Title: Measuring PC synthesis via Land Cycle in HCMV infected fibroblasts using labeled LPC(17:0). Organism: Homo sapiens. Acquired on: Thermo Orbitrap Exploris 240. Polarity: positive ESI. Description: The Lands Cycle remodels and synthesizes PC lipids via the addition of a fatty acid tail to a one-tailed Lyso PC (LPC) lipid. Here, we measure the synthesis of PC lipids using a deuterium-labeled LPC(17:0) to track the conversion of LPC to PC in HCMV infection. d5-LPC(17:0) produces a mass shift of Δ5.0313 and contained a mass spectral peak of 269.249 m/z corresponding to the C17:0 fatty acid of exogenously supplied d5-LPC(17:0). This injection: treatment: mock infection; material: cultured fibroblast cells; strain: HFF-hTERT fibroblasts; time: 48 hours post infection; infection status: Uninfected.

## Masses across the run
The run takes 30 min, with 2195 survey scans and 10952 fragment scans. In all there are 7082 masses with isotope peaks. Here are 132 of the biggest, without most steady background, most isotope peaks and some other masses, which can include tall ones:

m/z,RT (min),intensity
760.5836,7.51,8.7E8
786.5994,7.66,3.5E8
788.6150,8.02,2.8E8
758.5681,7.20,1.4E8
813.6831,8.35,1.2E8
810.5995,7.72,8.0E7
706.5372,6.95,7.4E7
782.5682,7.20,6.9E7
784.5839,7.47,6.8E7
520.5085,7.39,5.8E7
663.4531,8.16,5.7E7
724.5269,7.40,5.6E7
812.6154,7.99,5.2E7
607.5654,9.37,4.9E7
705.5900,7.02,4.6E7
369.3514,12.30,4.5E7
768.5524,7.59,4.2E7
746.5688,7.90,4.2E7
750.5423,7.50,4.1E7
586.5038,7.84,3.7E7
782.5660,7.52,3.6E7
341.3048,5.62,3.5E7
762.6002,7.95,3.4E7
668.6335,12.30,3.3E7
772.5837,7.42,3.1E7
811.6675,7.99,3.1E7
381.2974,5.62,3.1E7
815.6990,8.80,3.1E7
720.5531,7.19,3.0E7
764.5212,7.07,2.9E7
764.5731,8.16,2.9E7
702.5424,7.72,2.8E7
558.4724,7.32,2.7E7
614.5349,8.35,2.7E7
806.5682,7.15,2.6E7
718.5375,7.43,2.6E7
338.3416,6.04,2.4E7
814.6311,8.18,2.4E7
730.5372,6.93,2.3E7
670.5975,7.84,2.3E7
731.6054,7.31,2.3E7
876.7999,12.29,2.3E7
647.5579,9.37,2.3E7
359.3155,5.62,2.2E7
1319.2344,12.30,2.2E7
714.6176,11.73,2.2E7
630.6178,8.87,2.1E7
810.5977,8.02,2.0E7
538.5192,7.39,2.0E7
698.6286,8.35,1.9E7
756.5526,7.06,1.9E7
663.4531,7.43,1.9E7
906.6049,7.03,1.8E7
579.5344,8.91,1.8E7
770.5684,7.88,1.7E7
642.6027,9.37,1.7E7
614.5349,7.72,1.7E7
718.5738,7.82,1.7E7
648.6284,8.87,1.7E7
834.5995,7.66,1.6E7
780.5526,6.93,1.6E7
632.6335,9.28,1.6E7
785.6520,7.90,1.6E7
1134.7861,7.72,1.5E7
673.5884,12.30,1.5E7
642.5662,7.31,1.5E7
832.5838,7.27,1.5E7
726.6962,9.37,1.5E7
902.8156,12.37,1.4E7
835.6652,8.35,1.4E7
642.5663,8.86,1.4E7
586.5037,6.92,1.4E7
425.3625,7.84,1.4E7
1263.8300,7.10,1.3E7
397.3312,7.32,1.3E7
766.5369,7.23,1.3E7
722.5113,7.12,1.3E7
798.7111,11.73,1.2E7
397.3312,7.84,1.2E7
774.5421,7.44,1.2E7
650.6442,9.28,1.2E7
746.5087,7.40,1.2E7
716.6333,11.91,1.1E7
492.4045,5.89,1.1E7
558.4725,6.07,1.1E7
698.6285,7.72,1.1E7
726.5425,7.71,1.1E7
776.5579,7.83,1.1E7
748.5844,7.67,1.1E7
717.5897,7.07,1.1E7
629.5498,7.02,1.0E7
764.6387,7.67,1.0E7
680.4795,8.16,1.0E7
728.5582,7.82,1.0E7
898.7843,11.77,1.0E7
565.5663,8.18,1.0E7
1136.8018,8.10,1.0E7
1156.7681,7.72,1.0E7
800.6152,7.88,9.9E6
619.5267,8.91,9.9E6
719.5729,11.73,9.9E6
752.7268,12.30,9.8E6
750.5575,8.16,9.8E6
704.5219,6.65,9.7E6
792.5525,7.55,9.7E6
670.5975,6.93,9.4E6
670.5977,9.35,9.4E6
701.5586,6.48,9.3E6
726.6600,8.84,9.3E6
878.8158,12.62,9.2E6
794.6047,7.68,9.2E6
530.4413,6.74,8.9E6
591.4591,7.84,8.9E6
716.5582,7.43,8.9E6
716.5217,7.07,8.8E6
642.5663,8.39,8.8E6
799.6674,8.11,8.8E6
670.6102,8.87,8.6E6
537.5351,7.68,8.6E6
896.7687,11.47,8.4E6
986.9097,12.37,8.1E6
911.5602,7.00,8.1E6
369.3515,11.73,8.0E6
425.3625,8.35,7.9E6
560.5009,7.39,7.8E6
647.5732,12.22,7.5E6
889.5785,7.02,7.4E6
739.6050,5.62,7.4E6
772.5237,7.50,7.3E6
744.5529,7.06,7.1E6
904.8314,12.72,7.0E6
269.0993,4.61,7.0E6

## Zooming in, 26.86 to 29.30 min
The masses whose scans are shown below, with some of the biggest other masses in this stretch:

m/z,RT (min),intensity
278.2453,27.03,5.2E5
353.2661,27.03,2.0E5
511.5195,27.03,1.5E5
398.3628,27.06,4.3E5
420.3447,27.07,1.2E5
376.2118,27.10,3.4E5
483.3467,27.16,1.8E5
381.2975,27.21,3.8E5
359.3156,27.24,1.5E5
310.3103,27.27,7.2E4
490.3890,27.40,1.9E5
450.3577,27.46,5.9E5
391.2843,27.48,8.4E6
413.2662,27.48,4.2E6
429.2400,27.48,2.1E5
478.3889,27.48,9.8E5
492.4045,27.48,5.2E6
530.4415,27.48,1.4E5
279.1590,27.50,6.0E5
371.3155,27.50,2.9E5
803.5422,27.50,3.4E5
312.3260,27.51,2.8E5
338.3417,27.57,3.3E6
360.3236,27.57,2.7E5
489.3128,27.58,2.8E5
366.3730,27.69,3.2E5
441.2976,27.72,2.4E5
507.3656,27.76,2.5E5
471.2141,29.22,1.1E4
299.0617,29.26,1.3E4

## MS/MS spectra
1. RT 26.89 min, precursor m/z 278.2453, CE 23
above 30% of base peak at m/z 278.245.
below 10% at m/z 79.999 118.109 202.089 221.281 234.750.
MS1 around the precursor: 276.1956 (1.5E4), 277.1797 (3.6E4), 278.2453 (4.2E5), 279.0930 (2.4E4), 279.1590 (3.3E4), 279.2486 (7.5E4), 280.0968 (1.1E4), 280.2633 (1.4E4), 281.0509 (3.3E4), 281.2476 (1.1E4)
Ion formula probably C16H33NNaO+. Another ion of the same compound would help confirm this.

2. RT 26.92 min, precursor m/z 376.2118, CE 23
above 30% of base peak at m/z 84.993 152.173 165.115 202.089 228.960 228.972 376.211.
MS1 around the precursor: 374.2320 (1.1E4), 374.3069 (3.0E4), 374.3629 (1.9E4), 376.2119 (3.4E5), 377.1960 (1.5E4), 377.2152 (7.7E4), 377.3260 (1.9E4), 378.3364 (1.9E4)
Ion formula probably C21H30NO5+. Another ion of the same compound would help confirm this. Some main peaks are unassigned, so the spectrum may be mixed.

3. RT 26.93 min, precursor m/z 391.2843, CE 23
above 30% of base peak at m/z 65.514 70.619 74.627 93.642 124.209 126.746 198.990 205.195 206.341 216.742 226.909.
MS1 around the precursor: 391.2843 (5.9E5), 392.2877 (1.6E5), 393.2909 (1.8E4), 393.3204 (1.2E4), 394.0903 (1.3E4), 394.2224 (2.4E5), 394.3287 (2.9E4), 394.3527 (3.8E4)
Ion formula probably C24H39O4+. This scan alone may not settle the call. Some main peaks are unassigned, so the spectrum may be mixed.

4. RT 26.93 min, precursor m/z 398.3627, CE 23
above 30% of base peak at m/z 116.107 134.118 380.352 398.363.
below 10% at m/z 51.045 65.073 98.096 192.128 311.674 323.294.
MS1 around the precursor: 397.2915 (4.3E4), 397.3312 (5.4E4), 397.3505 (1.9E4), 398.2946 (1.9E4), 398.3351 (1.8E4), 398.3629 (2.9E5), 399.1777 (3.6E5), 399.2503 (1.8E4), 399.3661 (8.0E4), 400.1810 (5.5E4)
A weak lead: FA 18:1 amide of diisopropanolamine, C24H47NO3, [M+H]+. (p = 0.62).
Peaks: 398.363 C24H48NO3+ precursor; 380.352 C24H46NO2+ loss of H2O; 323.294 C21H39O2+ loss of C3H9NO; 134.118 C6H16NO2+; 116.107 C6H14NO+; 98.096 C6H12N+

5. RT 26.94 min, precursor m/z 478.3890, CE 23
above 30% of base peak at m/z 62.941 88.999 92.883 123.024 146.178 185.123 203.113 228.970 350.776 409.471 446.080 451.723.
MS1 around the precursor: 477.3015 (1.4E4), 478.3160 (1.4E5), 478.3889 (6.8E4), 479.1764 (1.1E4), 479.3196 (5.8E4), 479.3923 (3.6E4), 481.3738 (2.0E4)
Ion formula probably C29H52NO4+. This scan alone may not settle the call. Some main peaks are unassigned, so the spectrum may be mixed. The spectrum may be mixed.

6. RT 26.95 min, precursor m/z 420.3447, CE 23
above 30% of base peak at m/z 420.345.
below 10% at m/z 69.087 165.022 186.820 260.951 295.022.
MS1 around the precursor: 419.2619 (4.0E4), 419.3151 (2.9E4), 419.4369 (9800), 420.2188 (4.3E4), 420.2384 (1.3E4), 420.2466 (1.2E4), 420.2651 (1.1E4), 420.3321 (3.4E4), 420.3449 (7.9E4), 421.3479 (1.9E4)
Ion formula C24H47NNaO3+; adduct and structure open. Another ion of the same compound would help confirm this. The spectrum may be mixed.

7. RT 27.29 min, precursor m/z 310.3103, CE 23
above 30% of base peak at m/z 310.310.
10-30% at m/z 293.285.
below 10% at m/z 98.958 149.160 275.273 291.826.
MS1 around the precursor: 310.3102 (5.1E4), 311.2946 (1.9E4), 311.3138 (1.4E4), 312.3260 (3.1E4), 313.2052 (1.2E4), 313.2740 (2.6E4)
Ion formula C20H40NO+; adduct and structure open. (p = 0.99).
Peaks: 310.310 C20H40NO+ precursor; 293.285 C20H37O+ loss of NH3; 275.273 C20H35+ loss of H2O + NH3

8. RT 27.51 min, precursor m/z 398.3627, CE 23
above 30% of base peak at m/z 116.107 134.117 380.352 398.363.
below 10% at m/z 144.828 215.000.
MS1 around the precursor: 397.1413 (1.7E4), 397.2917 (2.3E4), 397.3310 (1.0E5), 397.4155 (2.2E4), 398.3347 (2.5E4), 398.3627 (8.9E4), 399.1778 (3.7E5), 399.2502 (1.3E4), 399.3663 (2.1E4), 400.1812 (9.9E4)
Ion C24H48NO3+, likely [M+H]+ of C24H47NO3; structure open. (p = 0.88). Class: Fatty Acyls.
Peaks: 398.363 C24H48NO3+ precursor; 380.352 C24H46NO2+ loss of H2O; 134.117 C6H16NO2+; 116.107 C6H14NO+

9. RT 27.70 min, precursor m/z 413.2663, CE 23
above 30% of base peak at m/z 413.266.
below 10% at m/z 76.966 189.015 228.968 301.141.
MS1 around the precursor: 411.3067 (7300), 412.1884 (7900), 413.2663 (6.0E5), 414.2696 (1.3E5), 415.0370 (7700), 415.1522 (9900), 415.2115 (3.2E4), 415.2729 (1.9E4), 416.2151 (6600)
This mass peaks at the same time as that of scan 3, and together they fit one molecule, C24H38O4, as [M+H]+ there and [M+Na]+ here. [M+Na]+ of C24H38O4; a weak lead is Diisooctyl phthalate, CC(C)CCCCCOC(=O)c1ccccc1C(=O)OCCCCCC(C)C or something close to it. (p = 0.53). Class: Benzene and substituted derivatives.
Peaks: 413.266 C24H38NaO4+ precursor; 301.141 C16H22NaO4+; 189.015 C8H6NaO4+

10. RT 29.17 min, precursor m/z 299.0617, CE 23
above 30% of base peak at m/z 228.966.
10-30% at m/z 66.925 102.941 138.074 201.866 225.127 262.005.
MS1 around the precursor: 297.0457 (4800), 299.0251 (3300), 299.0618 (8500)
Reads as inorganic or metal-containing ion. (p = 0.65)

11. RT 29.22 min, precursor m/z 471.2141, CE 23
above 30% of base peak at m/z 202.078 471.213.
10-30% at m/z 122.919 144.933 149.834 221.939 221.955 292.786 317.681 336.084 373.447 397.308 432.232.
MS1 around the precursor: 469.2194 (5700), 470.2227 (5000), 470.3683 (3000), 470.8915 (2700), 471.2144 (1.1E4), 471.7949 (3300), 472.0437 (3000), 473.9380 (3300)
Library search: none. Tentative formulas, best first: C23H36O8P+ 0.11.

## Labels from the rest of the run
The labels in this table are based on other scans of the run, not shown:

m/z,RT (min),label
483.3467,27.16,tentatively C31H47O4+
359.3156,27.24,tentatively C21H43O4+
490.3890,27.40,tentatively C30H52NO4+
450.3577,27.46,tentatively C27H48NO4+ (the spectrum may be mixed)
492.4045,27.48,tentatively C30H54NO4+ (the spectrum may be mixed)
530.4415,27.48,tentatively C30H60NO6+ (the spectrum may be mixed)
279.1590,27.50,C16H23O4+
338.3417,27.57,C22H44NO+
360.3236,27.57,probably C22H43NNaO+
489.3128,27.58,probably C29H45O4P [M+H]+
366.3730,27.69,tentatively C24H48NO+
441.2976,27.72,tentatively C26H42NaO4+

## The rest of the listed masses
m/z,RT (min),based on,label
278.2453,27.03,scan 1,tentatively C16H33NNaO+
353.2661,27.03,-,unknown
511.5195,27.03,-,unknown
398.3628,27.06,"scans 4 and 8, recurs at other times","tentatively FA 18:1 amide of diisopropanolamine, C24H47NO3 [M+H]+, usually a lab contaminant (perhaps background, or a peak's tail)"
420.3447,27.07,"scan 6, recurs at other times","probably C24H47NNaO3+ (the spectrum may be mixed) (perhaps background, or a peak's tail)"
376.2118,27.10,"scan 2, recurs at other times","tentatively C21H30NO5+ (the spectrum may be mixed) (perhaps background, or a peak's tail)"
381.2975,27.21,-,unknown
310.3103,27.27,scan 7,C20H40NO+
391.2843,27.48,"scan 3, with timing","probably [M+H]+ of the molecule that gives 413.2662 (tentatively Diisooctyl phthalate or an isomer), usually a lab contaminant"
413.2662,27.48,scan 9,"tentatively Diisooctyl phthalate or an isomer, C24H38O4 [M+Na]+, usually a lab contaminant"
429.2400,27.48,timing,"probably [M+K]+ of the molecule that gives 413.2662 (tentatively Diisooctyl phthalate or an isomer), usually a lab contaminant"
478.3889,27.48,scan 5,tentatively C29H52NO4+ (the spectrum may be mixed)
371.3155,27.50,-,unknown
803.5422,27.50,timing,"probably [2M+Na]+ of the molecule that gives 413.2662 (tentatively Diisooctyl phthalate or an isomer), usually a lab contaminant"
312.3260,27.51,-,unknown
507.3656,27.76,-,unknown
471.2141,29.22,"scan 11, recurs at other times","unknown (perhaps background, or a peak's tail)"
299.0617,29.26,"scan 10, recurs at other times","probably an inorganic or metal-containing ion (perhaps background, or a peak's tail)"

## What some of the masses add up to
- At 27.48 min, 4 masses probably come from one molecule, tentatively Diisooctyl phthalate or an isomer (C24H38O4), usually a lab contaminant: 413.2662 [M+Na]+, 391.2843 [M+H]+, 429.2400 [M+K]+ and 803.5422 [2M+Na]+.